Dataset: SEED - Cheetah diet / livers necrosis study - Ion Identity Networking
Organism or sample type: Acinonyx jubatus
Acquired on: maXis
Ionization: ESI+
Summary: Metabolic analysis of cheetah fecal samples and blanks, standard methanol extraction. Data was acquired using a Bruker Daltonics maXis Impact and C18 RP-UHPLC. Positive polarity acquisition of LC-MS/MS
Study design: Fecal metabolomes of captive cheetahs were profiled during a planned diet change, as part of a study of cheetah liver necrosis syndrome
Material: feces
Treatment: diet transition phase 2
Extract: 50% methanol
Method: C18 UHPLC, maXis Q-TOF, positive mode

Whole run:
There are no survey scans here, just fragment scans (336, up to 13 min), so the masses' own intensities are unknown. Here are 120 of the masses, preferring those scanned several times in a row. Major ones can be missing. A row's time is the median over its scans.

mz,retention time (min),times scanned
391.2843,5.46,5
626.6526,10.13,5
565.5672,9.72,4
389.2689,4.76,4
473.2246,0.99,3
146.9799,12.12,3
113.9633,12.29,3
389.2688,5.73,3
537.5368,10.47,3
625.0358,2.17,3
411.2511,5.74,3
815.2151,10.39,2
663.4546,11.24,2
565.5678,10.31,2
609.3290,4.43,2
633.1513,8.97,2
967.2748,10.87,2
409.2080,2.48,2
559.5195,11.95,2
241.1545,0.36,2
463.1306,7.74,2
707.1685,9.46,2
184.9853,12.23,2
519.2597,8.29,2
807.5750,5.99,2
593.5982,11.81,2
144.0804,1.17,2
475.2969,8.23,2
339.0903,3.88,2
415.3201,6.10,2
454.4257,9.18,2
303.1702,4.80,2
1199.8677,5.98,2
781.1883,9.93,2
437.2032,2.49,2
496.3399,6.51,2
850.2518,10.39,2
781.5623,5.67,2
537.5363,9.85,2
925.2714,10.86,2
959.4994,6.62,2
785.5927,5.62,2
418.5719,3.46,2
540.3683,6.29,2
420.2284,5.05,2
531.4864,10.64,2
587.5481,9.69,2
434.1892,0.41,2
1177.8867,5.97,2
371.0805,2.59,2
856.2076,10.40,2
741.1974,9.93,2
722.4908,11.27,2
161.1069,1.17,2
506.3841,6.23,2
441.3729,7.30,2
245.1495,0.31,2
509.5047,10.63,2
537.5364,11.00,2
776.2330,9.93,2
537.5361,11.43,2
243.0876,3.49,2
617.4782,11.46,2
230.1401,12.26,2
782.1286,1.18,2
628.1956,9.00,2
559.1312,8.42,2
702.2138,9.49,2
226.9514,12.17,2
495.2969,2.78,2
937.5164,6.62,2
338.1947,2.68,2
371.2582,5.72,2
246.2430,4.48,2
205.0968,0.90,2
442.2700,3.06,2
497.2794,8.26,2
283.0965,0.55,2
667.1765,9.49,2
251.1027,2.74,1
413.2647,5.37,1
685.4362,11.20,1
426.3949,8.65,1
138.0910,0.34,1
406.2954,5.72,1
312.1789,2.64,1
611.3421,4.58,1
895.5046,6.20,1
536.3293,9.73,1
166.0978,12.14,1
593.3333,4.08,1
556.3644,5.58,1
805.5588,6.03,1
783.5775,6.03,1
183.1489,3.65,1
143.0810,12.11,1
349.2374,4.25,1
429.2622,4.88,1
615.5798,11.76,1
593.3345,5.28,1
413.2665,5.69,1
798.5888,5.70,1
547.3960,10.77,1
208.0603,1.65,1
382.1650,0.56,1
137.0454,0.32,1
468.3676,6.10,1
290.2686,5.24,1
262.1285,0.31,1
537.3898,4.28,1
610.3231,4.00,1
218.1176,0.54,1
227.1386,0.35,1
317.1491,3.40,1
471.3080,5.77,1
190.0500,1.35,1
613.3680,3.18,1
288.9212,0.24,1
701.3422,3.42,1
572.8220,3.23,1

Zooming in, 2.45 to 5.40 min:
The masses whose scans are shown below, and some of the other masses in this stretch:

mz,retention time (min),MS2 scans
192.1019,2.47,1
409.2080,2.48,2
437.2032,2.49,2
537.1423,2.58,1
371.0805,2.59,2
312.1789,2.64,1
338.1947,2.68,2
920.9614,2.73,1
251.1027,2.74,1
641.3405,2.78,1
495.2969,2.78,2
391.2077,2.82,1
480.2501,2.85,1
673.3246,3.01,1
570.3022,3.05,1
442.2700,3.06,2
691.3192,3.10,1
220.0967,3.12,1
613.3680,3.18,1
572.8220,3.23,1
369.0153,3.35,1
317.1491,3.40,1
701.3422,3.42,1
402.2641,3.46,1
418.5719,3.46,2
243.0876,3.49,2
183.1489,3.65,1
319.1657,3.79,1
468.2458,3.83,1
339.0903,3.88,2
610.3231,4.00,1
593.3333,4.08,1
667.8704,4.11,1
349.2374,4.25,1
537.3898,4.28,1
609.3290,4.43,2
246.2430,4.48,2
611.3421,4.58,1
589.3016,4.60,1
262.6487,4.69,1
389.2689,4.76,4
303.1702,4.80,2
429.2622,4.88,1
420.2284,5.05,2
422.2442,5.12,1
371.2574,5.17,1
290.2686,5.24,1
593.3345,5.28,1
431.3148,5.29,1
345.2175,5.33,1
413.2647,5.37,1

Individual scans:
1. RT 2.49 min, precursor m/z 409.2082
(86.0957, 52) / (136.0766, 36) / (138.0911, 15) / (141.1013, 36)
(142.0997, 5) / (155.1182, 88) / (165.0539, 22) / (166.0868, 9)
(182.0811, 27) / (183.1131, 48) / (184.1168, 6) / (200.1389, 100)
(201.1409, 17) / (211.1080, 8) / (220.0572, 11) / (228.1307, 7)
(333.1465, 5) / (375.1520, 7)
Tentatively Asn-Leu-Tyr, CC(C)CC(NC(=O)C(N)CC(N)=O)C(=O)NC(Cc1ccc(O)cc1)C(=O)O or a related isomer (C19H28N4O6, [M+H]+). Likely class: Polypeptides.
Fragment ions:
211.1080 = C10H15N2O3+
200.1389 = C9H18N3O2+
183.1131 = C9H15N2O2+
182.0811 = C9H12NO3+
166.0868 = C9H12NO2+
165.0539 = C9H9O3+
155.1182 = C8H15N2O+
141.1013 = C7H13N2O+
138.0911 = C8H12NO+
86.0957 = C5H12N+
Possible structures for C19H28N4O6 [M+H]+ (probability):
Asn-Leu-Tyr, CC(C)CC(NC(=O)C(N)CC(N)=O)C(=O)NC(Cc1ccc(O)cc1)C(=O)O (0.42)
Asn-Ile-Tyr, CCC(C)C(NC(=O)C(N)CC(N)=O)C(=O)NC(Cc1ccc(O)cc1)C(=O)O (0.10)
other (0.48)

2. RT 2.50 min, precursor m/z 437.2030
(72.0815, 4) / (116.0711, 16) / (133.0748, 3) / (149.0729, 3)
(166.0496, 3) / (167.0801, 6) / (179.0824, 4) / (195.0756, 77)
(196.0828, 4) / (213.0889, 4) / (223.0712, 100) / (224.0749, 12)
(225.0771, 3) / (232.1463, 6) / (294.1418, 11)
Ion formula probably C20H29N4O7+.
Fragment ions:
223.0712 = C10H11N2O4+
195.0756 = C9H11N2O3+
116.0711 = C5H10NO2+
72.0815 = C4H10N+

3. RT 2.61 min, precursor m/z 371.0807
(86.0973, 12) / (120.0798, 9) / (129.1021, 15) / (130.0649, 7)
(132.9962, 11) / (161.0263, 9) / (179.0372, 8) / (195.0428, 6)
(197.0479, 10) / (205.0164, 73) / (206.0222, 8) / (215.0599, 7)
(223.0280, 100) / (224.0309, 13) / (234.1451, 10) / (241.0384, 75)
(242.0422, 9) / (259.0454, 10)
Reads as metal adduct ion. This scan alone may not settle the call.

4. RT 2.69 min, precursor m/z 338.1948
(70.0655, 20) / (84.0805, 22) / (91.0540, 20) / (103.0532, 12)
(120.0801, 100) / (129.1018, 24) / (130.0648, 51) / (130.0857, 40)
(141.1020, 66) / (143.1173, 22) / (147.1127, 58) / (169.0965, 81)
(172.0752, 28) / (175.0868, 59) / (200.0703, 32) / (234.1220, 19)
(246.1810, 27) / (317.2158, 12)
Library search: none. No formula scored well. By mass alone: 147.1127 C6H15N2O2+, 143.1173 C7H15N2O+, 141.1020 C7H13N2O+, 130.0857 C6H12NO2+, 130.0648 C9H8N+, 129.1018 C6H13N2O+, 120.0801 C8H10N+, 91.0540 C7H7+, 84.0805 C5H10N+, 70.0655 C4H8N+. Possible markers: 130.0648 (indole methylene), 120.0801 (phenylalanine immonium), 91.0540 (benzyl or tropylium).

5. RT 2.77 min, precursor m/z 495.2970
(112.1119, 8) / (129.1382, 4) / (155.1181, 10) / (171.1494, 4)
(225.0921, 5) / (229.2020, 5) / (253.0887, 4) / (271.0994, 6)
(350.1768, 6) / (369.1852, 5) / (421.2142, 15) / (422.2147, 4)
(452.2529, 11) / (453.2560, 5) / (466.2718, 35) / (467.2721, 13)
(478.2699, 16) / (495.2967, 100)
C28H39N4O4+; most likely C28H38N4O4 as [M+H]+. No structure assigned.
Fragment ions:
495.2967 = C28H39N4O4+ precursor
478.2699 = C28H36N3O4+ loss of NH3
452.2529 = C26H34N3O4+ loss of C2H5N
369.1852 = C26H25O2+
350.1768 = C25H22N2+•
271.0994 = C19H13NO+•
253.0887 = C19H11N+•
229.2020 = C11H25N4O+
171.1494 = C9H19N2O+
155.1181 = C8H15N2O+
129.1382 = C7H17N2+
112.1119 = C7H14N+
Possible structures for C28H38N4O4 [M+H]+ (probability):
O=C1CC2NCCCNCCCCN(CCCN1)C(=O)CCc1ccc(O)c(c1)Oc1ccc2cc1 (in silico) (0.17)
other (0.83)

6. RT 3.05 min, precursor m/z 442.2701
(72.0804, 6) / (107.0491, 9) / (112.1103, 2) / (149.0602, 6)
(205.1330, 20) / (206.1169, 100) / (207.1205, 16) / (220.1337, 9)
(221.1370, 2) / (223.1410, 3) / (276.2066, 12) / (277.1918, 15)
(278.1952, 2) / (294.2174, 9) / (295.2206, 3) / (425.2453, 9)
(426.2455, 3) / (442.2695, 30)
C25H36N3O4+; most likely C25H35N3O4 as [M+H]+. No structure assigned.
Fragment ions:
442.2695 = C25H36N3O4+ precursor
294.2174 = C16H28N3O2+
276.2066 = C16H26N3O+
220.1337 = C13H18NO2+
206.1169 = C12H16NO2+
205.1330 = C12H17N2O+
149.0602 = C9H9O2+
107.0491 = C7H7O+
72.0804 = C4H10N+
Possible structures for C25H35N3O4 [M+H]+ (probability):
NCCCCN(CCCNC(=O)CCc1ccc(O)cc1)C(=O)CCc1ccc(O)cc1 (in silico) (0.11)
O=C(CCc1ccc(O)cc1)NCCCCNCCCNC(=O)CCc1ccc(O)cc1 (in silico) (0.05)
other (0.84)

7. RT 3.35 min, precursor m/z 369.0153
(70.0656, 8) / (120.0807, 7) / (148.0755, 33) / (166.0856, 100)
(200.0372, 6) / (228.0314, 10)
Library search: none. Ranked ion formulas (unconfirmed): C12H14KN2O7S+, score 0.22. By mass alone: 120.0807 C8H10N+.

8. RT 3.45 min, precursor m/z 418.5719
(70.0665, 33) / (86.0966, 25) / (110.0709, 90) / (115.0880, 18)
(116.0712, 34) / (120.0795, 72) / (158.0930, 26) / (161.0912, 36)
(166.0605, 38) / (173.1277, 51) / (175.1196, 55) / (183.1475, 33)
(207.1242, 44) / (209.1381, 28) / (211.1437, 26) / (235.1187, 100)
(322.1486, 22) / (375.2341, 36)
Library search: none. No formula scored well. By mass alone: 110.0709 C5H8N3+, 86.0966 C5H12N+. Possible markers: 110.0709 (histidine immonium), 86.0966 (leucine or isoleucine immonium).

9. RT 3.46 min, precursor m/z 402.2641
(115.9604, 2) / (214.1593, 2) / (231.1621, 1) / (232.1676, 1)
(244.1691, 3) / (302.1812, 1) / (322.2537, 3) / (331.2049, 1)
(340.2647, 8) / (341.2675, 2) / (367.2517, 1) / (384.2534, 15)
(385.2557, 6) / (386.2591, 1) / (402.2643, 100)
C24H36NO4+; most likely C24H35NO4 as [M+H]+. No structure assigned.

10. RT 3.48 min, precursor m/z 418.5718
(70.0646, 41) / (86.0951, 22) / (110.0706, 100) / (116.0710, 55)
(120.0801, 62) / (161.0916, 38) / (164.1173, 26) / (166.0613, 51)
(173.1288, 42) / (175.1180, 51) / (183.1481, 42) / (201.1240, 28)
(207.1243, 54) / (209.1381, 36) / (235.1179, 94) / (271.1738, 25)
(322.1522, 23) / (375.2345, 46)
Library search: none. No formula scored well. By mass alone: 173.1288 C8H17N2O2+, 161.0916 C6H13N2O3+, 120.0801 C8H10N+, 110.0706 C5H8N3+, 70.0646 C4H8N+. Possible markers: 120.0801 (phenylalanine immonium), 110.0706 (histidine immonium), 70.0646 (proline immonium).

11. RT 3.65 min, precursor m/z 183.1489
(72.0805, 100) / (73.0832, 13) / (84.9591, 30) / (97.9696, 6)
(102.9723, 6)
Ion formula probably C10H19N2O+.
Fragment ions:
72.0805 = C4H10N+

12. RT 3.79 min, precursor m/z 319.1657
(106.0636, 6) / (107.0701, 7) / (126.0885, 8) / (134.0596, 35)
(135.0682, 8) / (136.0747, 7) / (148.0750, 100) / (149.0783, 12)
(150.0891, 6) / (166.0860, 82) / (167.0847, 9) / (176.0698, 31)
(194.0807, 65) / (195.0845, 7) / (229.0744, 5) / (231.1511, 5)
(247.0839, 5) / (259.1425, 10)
C17H23N2O4+; most likely C17H22N2O4 as [M+H]+. No structure assigned.
Fragment ions:
194.0807 = C10H12NO3+
176.0698 = C10H10NO2+
167.0847 = C13H11+
166.0860 = C9H12NO2+
148.0750 = C9H10NO+
136.0747 = C8H10NO+
134.0596 = C8H8NO+
107.0701 = C4H11O3+

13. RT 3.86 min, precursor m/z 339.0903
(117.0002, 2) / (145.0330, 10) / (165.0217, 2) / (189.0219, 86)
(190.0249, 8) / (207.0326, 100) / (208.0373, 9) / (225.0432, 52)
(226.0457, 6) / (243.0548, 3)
Reads as siloxane background ion.

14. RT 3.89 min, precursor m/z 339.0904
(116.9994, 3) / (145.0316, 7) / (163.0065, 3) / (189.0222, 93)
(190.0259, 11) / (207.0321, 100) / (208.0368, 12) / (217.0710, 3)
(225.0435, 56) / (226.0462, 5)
Reads as siloxane background ion.

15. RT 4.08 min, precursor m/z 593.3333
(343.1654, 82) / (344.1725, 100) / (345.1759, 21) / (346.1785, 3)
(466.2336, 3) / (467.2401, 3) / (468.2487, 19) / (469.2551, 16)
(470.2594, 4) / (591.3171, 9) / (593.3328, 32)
C33H45N4O6+; most likely C33H44N4O6 as [M+H]+. No structure assigned.
Fragment ions:
593.3328 = C33H45N4O6+ precursor
469.2551 = C26H35N3O5+•
468.2487 = C26H34N3O5+
344.1725 = C19H24N2O4+•
343.1654 = C19H23N2O4+
Possible structures for C33H44N4O6 [M+H]+ (probability):
CCC1=C(C)C(=O)NC1CC1=NC(=Cc2[nH]c(CC3NC(=O)C(CC)C3C)c(C)c2CCC(=O)O)C(CCC(=O)O)=C1C (in silico) (0.12)
CCC=C(C)C(Cc1[nH]c(C=C2N=C(CC3NC(=O)C(C)=C3CC)C(C)=C2CCC(=O)O)c(CCC(=O)O)c1C)NC=O (0.04)
other (0.84)

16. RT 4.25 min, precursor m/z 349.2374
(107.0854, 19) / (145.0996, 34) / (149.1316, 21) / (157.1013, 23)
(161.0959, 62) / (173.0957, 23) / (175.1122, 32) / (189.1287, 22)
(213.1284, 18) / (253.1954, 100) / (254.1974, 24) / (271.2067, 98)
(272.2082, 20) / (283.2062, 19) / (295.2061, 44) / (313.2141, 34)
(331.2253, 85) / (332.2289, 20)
Tentatively Alfadolone, CC12CC(=O)C3C(CCC4CC(O)CCC43C)C1CCC2C(=O)CO (C21H32O4, [M+H]+).
Fragment ions:
331.2253 = C21H31O3+ loss of H2O
295.2061 = C21H27O+ loss of 3 H2O
253.1954 = C19H25+
175.1122 = C12H15O+
173.0957 = C12H13O+
161.0959 = C11H13O+
157.1013 = C12H13+
149.1316 = C11H17+
107.0854 = C8H11+
Possible structures for C21H32O4 [M+H]+ (probability):
Alfadolone, CC12CC(=O)C3C(CCC4CC(O)CCC43C)C1CCC2C(=O)CO (0.51)
CC(=O)C1(O)CCC2C3CCC4CC(O)CCC4(C)C3C(=O)CC21C (0.19)
CC12CCC3C(CCC4=CC(=O)CC(O)C43C)C1CCC2C(O)CO (0.05)
CC(=O)C1CCC2C3CCC4CC(O)C(O)CC4(C)C3C(=O)CC12C (0.03)
other (0.22)

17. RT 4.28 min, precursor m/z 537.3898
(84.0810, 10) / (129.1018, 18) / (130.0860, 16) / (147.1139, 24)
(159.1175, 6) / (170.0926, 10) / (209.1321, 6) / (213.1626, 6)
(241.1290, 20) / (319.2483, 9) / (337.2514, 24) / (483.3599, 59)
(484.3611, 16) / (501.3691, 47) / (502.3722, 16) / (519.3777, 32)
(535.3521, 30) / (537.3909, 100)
Composition C30H53N2O6+; not identified further. This scan alone may not settle the call.

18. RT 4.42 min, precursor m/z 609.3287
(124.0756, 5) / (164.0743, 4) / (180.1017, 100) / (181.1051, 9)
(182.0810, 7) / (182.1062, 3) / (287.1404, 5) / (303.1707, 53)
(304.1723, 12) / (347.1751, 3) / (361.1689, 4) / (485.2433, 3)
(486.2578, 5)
C33H45N4O7+; most likely C33H44N4O7 as [M+H]+. No structure assigned.
Fragment ions:
486.2578 = C26H36N3O6+
303.1707 = C17H23N2O3+
182.0810 = C9H12NO3+
180.1017 = C10H14NO2+
124.0756 = C7H10NO+

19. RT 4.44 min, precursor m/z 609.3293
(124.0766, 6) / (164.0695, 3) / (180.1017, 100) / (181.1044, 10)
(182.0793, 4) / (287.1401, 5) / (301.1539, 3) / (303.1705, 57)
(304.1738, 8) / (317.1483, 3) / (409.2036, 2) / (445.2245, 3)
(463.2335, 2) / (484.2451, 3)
C33H45N4O7+; most likely C33H44N4O7 as [M+H]+. No structure assigned.
Fragment ions:
303.1705 = C17H23N2O3+
180.1017 = C10H14NO2+

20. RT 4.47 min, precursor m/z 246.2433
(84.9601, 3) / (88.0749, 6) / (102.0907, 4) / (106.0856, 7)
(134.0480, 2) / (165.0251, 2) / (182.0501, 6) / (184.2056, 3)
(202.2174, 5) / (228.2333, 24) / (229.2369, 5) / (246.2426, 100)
Composition C14H32NO2+; not identified further. This scan alone may not settle the call.

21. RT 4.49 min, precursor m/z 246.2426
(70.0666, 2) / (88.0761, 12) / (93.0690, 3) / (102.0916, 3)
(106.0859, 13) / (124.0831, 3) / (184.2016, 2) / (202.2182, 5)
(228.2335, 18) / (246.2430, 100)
Composition C14H32NO2+; not identified further. This scan alone may not settle the call.
Fragment ions:
246.2430 = C14H32NO2+ precursor
93.0690 = C7H9+

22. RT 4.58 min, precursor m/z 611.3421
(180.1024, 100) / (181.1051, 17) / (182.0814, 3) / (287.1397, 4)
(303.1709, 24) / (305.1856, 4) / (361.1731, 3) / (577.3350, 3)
Ion formula probably C33H47N4O7+.
Fragment ions:
305.1856 = C17H25N2O3+
303.1709 = C17H23N2O3+
180.1024 = C10H14NO2+

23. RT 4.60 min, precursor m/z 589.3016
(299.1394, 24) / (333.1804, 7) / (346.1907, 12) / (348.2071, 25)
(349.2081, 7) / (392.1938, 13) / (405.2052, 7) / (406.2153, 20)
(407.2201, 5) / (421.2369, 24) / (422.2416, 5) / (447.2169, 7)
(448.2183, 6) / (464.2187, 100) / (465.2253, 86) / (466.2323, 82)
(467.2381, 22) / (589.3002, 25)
C33H41N4O6+; most likely C33H40N4O6 as [M+H]+. No structure assigned.
Fragment ions:
589.3002 = C33H41N4O6+ precursor
466.2323 = C26H32N3O5+
465.2253 = C28H33O6+
447.2169 = C28H31O5+
406.2153 = C29H28NO+
405.2052 = C26H29O4+
392.1938 = C20H28N2O6+•
348.2071 = C22H26N3O+
346.1907 = C22H24N3O+
333.1804 = C18H25N2O4+
299.1394 = C17H19N2O3+
Possible structures for C33H40N4O6 [M+H]+ (probability):
CC=C1C(=CC2=NC(=Cc3[nH]c(CC4NC(=O)C(CC)=C4C)c(C)c3CCC(=O)O)C(CCC(=O)O)=C2C)NC(=O)C1C (in silico) (0.13)
other (0.87)

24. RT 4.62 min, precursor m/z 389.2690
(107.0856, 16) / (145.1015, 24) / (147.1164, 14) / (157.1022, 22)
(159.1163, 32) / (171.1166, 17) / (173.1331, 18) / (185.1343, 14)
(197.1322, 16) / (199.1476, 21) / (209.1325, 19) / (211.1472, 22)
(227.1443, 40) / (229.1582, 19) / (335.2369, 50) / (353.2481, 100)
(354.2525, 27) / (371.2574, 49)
Tentatively 7-Ketodeoxycholic acid, CC(CCC(=O)O)C1CCC2C3C(=O)CC4CC(O)CCC4(C)C3CC(O)C12C (C24H38O5, [M+H-H2O]+). Likely class: Steroids and steroid derivatives.
Fragment ions:
371.2574 = C24H35O3+ loss of H2O
353.2481 = C24H33O2+ loss of 2 H2O
335.2369 = C24H31O+ loss of 3 H2O
229.1582 = C16H21O+
211.1472 = C16H19+
209.1325 = C16H17+
199.1476 = C15H19+
197.1322 = C15H17+
173.1331 = C13H17+
171.1166 = C13H15+
159.1163 = C12H15+
147.1164 = C11H15+
145.1015 = C11H13+
107.0856 = C8H11+
Possible structures (probability):
7-Ketodeoxycholic acid, CC(CCC(=O)O)C1CCC2C3C(=O)CC4CC(O)CCC4(C)C3CC(O)C12C as [M+H-H2O]+ (0.67)
CC(CCC(=O)O)C1CCC2C3=CCC4CC(O)CCC4(C)C3=CC(O)C21C as [M+H]+ (0.04)
other (0.29)

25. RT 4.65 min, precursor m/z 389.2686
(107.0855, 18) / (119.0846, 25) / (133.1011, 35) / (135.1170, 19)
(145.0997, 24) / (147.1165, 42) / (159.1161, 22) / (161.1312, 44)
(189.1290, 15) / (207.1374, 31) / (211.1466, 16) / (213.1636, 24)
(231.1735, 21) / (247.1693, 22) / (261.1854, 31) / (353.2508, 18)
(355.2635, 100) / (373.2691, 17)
Composition C24H37O4+; not identified further.
Fragment ions:
261.1854 = C17H25O2+
247.1693 = C16H23O2+
231.1735 = C16H23O+
213.1636 = C16H21+
207.1374 = C13H19O2+
161.1312 = C12H17+
159.1161 = C12H15+
147.1165 = C11H15+
135.1170 = C10H15+
133.1011 = C10H13+
119.0846 = C9H11+
107.0855 = C8H11+

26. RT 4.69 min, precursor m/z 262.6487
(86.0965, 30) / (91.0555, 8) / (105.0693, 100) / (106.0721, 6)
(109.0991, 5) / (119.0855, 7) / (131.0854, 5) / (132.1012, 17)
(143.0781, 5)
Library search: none. No formula scored well.

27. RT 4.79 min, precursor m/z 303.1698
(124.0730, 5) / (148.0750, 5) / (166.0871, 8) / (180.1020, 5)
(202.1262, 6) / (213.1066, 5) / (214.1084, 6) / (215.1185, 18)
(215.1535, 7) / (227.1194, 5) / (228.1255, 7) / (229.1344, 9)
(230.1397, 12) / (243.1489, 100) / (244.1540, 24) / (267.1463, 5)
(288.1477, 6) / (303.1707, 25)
Tentatively CCC1=C(C)C(=O)NC1=Cc1[nH]c(C)c(CCC(=O)O)c1C or a related isomer (C17H22N2O3, [M+H]+).
Fragment ions:
303.1707 = C17H23N2O3+ precursor
243.1489 = C15H19N2O+ loss of C2H4O2
215.1535 = C14H19N2+ loss of C3H4O3
180.1020 = C10H14NO2+
148.0750 = C9H10NO+
Possible structures for C17H22N2O3 [M+H]+ (probability):
CCC1=C(C)C(=O)NC1=Cc1[nH]c(C)c(CCC(=O)O)c1C (0.20)
CCC1=C(CC)C(=Cc2[nH]cc(CCC(=O)O)c2C)NC1=O (0.04)
CCC1=C(C)C(=O)NC1=Cc1cc(C)c(CCCC(=O)O)[nH]1 (0.03)
other (0.73)

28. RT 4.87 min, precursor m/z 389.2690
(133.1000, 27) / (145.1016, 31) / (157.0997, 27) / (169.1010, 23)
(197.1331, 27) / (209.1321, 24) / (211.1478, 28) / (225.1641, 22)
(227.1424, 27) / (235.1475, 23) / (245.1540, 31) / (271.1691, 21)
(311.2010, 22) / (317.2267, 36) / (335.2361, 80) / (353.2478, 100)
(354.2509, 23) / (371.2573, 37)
Likely 7-Ketodeoxycholic acid, CC(CCC(=O)O)C1CCC2C3C(=O)CC4CC(O)CCC4(C)C3CC(O)C12C (C24H38O5, [M+H-H2O]+).
Fragment ions:
371.2573 = C24H35O3+ loss of H2O
353.2478 = C24H33O2+ loss of 2 H2O
335.2361 = C24H31O+ loss of 3 H2O
317.2267 = C24H29+
311.2010 = C21H27O2+
271.1691 = C18H23O2+
245.1540 = C16H21O2+
227.1424 = C16H19O+
225.1641 = C17H21+
211.1478 = C16H19+
209.1321 = C16H17+
197.1331 = C15H17+
169.1010 = C13H13+
145.1016 = C11H13+
133.1000 = C10H13+
Possible structures (probability):
7-Ketodeoxycholic acid, CC(CCC(=O)O)C1CCC2C3C(=O)CC4CC(O)CCC4(C)C3CC(O)C12C as [M+H-H2O]+ (0.74)
9(11),(5beta)-Cholenic acid-3alpha-ol-12-one, CC(CCC(=O)O)C1CCC2C3CCC4CC(O)CCC4(C)C3=CC(=O)C12C as [M+H]+ (0.04)
other (0.22)

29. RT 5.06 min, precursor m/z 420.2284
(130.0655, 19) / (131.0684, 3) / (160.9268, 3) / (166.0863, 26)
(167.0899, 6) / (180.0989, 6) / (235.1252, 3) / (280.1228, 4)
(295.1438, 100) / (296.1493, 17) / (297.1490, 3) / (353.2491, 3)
Ion formula probably C25H30N3O3+.
Fragment ions:
295.1438 = C18H19N2O2+
166.0863 = C9H12NO2+
130.0655 = C9H8N+

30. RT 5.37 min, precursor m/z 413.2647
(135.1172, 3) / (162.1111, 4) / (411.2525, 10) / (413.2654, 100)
Ion formula probably C24H38NaO4+. This scan alone may not settle the call.

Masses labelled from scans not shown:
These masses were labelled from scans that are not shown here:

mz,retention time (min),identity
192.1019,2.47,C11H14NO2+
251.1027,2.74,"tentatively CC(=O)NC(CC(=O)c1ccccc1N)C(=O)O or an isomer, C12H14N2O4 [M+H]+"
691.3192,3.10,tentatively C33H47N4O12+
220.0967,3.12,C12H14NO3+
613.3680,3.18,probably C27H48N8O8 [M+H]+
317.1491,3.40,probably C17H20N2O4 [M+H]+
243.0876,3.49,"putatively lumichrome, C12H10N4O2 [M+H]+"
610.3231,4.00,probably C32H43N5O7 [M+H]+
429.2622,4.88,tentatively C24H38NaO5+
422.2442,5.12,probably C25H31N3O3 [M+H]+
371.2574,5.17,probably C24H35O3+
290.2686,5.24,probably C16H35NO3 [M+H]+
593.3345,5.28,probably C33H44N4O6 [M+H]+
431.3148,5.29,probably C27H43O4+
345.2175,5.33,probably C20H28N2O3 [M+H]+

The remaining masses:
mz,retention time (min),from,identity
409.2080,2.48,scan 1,"tentatively Asn-Leu-Tyr or an isomer, C19H28N4O6 [M+H]+"
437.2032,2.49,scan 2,tentatively C20H29N4O7+
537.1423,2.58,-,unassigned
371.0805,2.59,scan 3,probably a metal adduct ion
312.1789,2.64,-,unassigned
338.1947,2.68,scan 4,unassigned
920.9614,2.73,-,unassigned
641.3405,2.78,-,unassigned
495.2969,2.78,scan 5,probably C28H38N4O4 [M+H]+
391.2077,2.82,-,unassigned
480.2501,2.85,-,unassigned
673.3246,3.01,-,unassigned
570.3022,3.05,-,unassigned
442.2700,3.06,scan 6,probably C25H35N3O4 [M+H]+
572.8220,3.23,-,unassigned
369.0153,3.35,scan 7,unassigned
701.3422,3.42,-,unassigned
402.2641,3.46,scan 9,probably C24H35NO4 [M+H]+
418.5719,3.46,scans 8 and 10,unassigned
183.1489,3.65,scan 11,tentatively C10H19N2O+
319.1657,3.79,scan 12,probably C17H22N2O4 [M+H]+
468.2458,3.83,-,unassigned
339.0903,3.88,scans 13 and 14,probably a siloxane background ion
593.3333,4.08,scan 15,probably C33H44N4O6 [M+H]+
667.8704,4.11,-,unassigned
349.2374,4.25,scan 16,"tentatively Alfadolone, C21H32O4 [M+H]+"
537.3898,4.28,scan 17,probably C30H53N2O6+
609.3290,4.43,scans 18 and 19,probably C33H44N4O7 [M+H]+
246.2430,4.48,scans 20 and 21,probably C14H32NO2+
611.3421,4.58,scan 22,tentatively C33H47N4O7+
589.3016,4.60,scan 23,probably C33H40N4O6 [M+H]+
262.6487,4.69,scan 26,unassigned
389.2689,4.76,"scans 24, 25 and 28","likely 7-Ketodeoxycholic acid, C24H38O5 [M+H-H2O]+"
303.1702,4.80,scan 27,"tentatively CCC1=C(C)C(=O)NC1=Cc1[nH]c(C)c(CCC(=O)O)c1C or an isomer, C17H22N2O3 [M+H]+"
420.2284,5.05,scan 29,tentatively C25H30N3O3+
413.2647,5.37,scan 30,tentatively C24H38NaO4+